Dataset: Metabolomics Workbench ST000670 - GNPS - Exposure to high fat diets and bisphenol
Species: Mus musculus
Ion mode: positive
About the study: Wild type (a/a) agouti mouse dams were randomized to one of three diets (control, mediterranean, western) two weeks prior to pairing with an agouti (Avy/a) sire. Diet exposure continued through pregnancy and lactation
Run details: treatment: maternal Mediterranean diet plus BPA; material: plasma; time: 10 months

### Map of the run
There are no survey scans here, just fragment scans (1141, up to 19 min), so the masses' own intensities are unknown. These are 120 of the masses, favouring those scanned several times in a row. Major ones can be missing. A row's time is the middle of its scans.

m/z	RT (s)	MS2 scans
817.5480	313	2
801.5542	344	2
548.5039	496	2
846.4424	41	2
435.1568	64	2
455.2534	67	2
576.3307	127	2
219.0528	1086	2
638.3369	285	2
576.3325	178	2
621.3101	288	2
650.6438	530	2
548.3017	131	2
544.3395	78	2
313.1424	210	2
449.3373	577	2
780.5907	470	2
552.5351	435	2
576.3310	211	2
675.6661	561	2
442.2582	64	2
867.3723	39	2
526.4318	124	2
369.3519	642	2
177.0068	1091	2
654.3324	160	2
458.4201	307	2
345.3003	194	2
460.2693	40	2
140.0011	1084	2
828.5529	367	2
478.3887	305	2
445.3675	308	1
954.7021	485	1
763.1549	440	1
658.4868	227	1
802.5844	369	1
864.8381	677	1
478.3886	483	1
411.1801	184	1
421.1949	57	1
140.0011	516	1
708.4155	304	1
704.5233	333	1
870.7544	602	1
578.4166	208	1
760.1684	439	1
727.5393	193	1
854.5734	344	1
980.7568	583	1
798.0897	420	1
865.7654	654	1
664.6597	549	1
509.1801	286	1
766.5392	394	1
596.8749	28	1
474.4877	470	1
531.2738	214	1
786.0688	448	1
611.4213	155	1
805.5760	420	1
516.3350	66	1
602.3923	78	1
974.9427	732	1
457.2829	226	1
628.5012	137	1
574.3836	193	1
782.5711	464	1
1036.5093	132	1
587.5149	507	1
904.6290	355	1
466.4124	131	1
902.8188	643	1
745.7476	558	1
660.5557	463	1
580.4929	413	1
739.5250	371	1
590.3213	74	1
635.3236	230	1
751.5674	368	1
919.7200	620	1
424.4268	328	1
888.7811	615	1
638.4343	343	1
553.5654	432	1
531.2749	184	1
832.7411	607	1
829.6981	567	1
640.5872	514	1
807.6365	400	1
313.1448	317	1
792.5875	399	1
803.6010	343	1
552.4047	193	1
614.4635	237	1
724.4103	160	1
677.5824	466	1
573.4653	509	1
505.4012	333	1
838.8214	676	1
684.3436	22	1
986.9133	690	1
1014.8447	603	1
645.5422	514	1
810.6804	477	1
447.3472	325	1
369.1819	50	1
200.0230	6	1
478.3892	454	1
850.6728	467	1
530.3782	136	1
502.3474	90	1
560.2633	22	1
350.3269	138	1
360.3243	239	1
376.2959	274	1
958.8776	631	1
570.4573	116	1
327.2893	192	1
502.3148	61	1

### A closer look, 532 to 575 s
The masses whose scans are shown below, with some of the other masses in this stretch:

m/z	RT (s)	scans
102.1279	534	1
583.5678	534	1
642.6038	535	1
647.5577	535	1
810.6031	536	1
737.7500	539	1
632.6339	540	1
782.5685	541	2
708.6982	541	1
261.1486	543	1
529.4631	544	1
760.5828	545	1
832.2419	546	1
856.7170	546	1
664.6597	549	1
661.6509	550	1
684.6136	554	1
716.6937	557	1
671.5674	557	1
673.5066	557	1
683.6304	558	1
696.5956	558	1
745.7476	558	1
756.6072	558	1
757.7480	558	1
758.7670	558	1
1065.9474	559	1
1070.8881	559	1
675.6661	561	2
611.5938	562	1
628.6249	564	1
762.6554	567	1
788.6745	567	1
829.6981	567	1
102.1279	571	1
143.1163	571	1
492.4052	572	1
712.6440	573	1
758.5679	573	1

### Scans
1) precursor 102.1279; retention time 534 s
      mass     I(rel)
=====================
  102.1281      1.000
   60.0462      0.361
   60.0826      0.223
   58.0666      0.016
Ion formula probably C6H16N+.

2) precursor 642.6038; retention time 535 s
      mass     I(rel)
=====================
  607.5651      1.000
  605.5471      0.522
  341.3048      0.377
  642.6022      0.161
diacylglycerol; DG 18:0_18:0; C39H76O5; [M+NH4]+.
Peak assignments:
- 341.3048: C21H41O3+
- 607.5651: C39H75O4+ (loss of H2O + NH3)
- 642.6022: C39H80NO5+ precursor

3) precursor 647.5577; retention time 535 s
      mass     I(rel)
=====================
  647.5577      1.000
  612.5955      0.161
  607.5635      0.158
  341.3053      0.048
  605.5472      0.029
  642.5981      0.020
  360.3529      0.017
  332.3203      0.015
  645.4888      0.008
Appears at about the same time as scan 2, and together they fit one molecule, C39H76O5, as [M+NH4]+ there and [M+Na]+ here. That would make the ion C39H76NaO5+.
Peak assignments:
- 341.3053: C21H41O3+
- 605.5472: C37H74NaO4+ (loss of C2H2O)
- 647.5577: C39H76NaO5+ precursor

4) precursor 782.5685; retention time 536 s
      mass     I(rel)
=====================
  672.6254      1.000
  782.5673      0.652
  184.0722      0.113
Ion formula probably C44H81NO8P+. Some main peaks are unassigned, so the spectrum may be mixed.

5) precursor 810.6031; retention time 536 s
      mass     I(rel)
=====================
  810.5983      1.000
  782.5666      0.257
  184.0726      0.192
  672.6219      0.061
C46H85NO8P+; most likely C46H84NO8P as [M+H]+. No structure assigned. Likely class: Glycerophospholipids.
Peak assignments:
- 184.0726: C5H15NO4P+
- 782.5666: C44H81NO8P+ (loss of C2H4)
- 810.5983: C46H85NO8P+ precursor

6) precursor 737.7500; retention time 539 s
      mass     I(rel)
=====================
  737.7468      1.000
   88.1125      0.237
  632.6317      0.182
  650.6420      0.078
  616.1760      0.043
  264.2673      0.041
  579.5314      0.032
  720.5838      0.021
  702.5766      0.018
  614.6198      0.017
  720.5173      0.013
Low-mass fragments fit 88.1125 C5H14N+. Tentative formulas, best first: C47H97N2O3+, score 0.26.

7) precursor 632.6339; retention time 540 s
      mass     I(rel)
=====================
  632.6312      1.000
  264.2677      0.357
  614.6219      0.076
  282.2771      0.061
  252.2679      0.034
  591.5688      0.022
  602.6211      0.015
Ion formula C42H82NO2+; adduct and structure open. Likely class: Sphingolipids.
Peak assignments:
- 252.2679: C17H34N+
- 264.2677: C18H34N+
- 282.2771: C18H36NO+
- 602.6211: C41H80NO+ (loss of CH2O)
- 614.6219: C42H80NO+ (loss of H2O)
- 632.6312: C42H82NO2+ precursor

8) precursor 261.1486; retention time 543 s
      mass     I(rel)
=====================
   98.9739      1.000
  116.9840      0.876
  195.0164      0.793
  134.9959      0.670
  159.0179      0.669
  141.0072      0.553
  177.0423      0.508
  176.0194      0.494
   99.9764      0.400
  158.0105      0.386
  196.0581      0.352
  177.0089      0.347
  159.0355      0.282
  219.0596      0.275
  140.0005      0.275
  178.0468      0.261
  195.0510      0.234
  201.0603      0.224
Ion formula probably C16H21O3+. This ion alone may not settle the call. Some main peaks are unassigned, so the spectrum may be mixed.

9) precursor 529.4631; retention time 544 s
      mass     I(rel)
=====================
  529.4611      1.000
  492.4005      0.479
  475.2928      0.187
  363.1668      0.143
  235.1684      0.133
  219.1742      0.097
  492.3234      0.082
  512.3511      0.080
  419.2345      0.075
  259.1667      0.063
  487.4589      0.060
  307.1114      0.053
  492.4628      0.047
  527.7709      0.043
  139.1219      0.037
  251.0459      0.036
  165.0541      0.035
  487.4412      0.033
Ion formula probably C35H61O3+. This scan alone may not settle the call.

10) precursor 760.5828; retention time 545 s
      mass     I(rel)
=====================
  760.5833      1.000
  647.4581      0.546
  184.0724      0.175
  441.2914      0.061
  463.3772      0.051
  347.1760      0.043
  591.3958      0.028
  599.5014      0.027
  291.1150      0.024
Ion formula probably C42H83NO8P+.

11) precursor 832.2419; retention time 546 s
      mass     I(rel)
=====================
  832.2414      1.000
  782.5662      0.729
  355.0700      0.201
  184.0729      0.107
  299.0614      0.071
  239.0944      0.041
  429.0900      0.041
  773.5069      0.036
Likely siloxane background ion. This scan alone may not settle the call.

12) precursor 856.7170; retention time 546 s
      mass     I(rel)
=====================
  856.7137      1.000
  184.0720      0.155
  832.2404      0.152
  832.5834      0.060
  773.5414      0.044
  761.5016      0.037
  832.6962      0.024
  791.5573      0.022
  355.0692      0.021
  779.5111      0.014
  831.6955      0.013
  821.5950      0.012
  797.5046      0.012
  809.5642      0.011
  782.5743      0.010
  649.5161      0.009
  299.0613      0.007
Level 3: PC O-42:2 | C50H98NO7P | [M+H]+.
Peak assignments:
- 184.0720: C5H15NO4P+
- 649.5161: C36H74O7P+
- 856.7137: C50H99NO7P+ precursor

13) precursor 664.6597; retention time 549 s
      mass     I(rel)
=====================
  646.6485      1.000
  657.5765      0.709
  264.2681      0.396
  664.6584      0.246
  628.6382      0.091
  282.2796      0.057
The fragments point to ceramide: Cer 18:1;O2/25:0, C43H85NO3, [M+H]+.
Peak assignments:
- 264.2681: C18H34N+
- 282.2796: C18H36NO+
- 628.6382: C43H82NO+ (loss of 2 H2O)
- 646.6485: C43H84NO2+ (loss of H2O)
- 664.6584: C43H86NO3+ precursor

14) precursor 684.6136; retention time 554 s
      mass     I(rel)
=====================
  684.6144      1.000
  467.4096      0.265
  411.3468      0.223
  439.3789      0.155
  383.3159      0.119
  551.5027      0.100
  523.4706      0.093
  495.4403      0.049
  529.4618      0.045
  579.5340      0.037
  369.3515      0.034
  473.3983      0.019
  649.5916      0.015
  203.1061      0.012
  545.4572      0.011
[M+NH4]+ of TG 38:0, C41H78O6 (rule-based lipid annotation).
Peak assignments:
- 203.1061: C13H15O2+
- 369.3515: C27H45+
- 383.3159: C23H43O4+
- 411.3468: C25H47O4+
- 439.3789: C27H51O4+
- 467.4096: C29H55O4+
- 495.4403: C31H59O4+
- 523.4706: C33H63O4+
- 551.5027: C35H67O4+
- 579.5340: C37H71O4+
- 684.6144: C41H82NO6+ precursor

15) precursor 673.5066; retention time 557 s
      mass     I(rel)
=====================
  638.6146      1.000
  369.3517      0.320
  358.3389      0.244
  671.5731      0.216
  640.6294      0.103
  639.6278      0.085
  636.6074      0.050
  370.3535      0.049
Likely inorganic or metal-containing ion.

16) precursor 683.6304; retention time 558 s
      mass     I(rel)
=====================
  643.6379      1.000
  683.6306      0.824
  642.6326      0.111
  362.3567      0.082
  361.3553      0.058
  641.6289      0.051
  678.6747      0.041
Tentative formulas, best first: C41H83N2O5+, score 0.15.

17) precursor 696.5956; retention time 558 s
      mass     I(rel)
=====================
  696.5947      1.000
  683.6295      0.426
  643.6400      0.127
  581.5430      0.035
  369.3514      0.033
Likely inorganic or metal-containing ion.

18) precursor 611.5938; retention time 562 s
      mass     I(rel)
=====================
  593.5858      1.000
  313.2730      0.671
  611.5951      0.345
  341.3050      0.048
Ion formula probably C39H79O4+. Likely class: Glycerolipids.
Peak assignments:
- 313.2730: C19H37O3+
- 341.3050: C21H41O3+
- 593.5858: C39H77O3+ (loss of H2O)
- 611.5951: C39H79O4+ precursor

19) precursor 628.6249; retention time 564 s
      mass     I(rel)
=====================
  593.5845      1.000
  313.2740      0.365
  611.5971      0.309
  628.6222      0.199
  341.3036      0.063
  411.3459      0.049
C39H82NO4+; most likely C39H78O4 as [M+NH4]+. No structure assigned. Likely class: Glycerolipids.
Peak assignments:
- 313.2740: C19H37O3+
- 341.3036: C21H41O3+
- 593.5845: C39H77O3+ (loss of H2O + NH3)
- 611.5971: C39H79O4+ (loss of NH3)
- 628.6222: C39H82NO4+ precursor

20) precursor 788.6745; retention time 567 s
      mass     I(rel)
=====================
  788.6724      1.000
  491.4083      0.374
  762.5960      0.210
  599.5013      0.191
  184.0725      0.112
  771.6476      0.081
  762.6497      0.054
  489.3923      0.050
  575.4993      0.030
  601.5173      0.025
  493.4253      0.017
triacylglycerol; TG 46:4; C49H86O6; [M+NH4]+.
Peak assignments:
- 489.3923: C31H53O4+
- 491.4083: C31H55O4+
- 493.4253: C31H57O4+
- 575.4993: C37H67O4+
- 599.5013: C39H67O4+
- 601.5173: C39H69O4+
- 771.6476: C49H87O6+ (loss of NH3)
- 788.6724: C49H90NO6+ precursor

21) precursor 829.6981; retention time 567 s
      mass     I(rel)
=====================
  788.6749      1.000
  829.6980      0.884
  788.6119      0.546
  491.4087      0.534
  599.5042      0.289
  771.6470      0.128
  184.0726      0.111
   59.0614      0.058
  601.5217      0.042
Ion formula probably C51H93N2O6+. This ion alone may not settle the call.
Peak assignments:
- 59.0614: C2H7N2+
- 491.4087: C31H55O4+
- 599.5042: C39H67O4+
- 601.5217: C39H69O4+
- 771.6470: C49H87O6+ (loss of C2H6N2)
- 788.6749: C49H90NO6+ (loss of C2H3N)
- 829.6980: C51H93N2O6+ precursor

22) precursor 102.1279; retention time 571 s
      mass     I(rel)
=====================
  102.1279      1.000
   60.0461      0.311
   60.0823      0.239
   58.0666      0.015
Ion formula probably C6H16N+.

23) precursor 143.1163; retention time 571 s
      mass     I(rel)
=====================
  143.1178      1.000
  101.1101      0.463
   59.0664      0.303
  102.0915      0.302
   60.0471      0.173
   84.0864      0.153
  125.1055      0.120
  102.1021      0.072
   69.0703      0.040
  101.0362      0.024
Losses from the precursor: H2O to 125.1055. Low-mass fragments fit 102.1021 C4H12N3+, 69.0703 C5H9+.

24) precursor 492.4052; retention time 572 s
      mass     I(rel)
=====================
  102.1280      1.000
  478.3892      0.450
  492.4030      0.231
Ion formula probably C30H54NO4+. Possibly formed in the source.
Peak assignments:
- 102.1280: C6H16N+
- 478.3892: C29H52NO4+ (loss of CH2)
- 492.4030: C30H54NO4+ precursor

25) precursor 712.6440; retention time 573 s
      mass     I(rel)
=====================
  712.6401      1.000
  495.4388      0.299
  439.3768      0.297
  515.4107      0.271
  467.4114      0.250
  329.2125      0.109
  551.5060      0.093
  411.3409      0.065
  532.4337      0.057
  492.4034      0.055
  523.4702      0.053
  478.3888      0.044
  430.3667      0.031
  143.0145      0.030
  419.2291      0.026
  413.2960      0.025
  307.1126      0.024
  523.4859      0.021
[M+NH4]+ of TG 40:0, C43H82O6 (rule-based lipid annotation).
Peak assignments:
- 439.3768: C27H51O4+
- 467.4114: C29H55O4+
- 495.4388: C31H59O4+
- 523.4702: C33H63O4+
- 551.5060: C35H67O4+
- 712.6401: C43H86NO6+ precursor

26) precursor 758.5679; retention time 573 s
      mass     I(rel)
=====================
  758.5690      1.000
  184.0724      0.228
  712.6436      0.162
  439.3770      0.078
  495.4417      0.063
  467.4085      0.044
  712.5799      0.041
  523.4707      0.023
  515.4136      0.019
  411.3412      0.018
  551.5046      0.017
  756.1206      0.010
phosphatidylcholine; PC 34:2; C42H80NO8P; [M+H]+.
Peak assignments:
- 184.0724: C5H15NO4P+
- 439.3770: C27H51O4+
- 467.4085: C29H55O4+
- 495.4417: C31H59O4+
- 523.4707: C33H63O4+
- 551.5046: C35H67O4+
- 758.5690: C42H81NO8P+ precursor

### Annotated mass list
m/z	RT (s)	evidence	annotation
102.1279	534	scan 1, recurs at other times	tentatively C6H16N+ (perhaps background, or a peak's tail)
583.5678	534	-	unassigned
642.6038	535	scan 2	DG 18:0_18:0, C39H76O5 [M+NH4]+
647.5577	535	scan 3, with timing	probably [M+Na]+ of the molecule that gives 642.6038 (DG 18:0_18:0)
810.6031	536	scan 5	probably C46H84NO8P [M+H]+
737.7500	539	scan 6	unassigned
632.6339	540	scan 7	C42H82NO2+
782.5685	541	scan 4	tentatively C44H81NO8P+ (the spectrum may be mixed)
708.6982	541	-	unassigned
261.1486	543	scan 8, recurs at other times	tentatively C16H21O3+ (the spectrum may be mixed) (perhaps background, or a peak's tail)
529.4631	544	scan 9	tentatively C35H61O3+
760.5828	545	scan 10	tentatively C42H83NO8P+
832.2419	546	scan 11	probably a siloxane background ion
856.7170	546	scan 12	PC O-42:2, C50H98NO7P [M+H]+
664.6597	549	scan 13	Cer 18:1;O2/25:0, C43H85NO3 [M+H]+
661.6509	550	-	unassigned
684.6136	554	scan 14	TG 38:0, C41H78O6 [M+NH4]+
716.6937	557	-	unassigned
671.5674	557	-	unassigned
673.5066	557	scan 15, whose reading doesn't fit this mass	unassigned
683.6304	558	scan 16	unassigned
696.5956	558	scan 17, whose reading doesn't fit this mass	unassigned
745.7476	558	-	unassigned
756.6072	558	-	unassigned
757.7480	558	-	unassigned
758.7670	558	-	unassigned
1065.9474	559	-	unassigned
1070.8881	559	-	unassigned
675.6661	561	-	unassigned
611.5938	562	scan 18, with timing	probably [M+H]+ of the molecule that gives 628.6249 (C39H78O4)
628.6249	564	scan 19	probably C39H78O4 [M+NH4]+
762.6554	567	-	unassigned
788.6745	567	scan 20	TG 46:4, C49H86O6 [M+NH4]+
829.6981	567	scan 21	tentatively C51H93N2O6+
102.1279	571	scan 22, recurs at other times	tentatively C6H16N+ (perhaps background, or a peak's tail)
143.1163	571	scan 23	unassigned
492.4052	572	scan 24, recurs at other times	tentatively C30H54NO4+ (perhaps background, or a peak's tail)
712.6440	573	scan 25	TG 40:0, C43H82O6 [M+NH4]+
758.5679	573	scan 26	PC 34:2, C42H80NO8P [M+H]+

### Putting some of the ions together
- At 535 s, 2 masses probably come from one molecule, DG 18:0_18:0 (C39H76O5): 642.6038 [M+NH4]+ and 647.5577 [M+Na]+.
- At 564 s, 2 masses probably come from one molecule, C39H78O4: 628.6249 [M+NH4]+ and 611.5938 [M+H]+.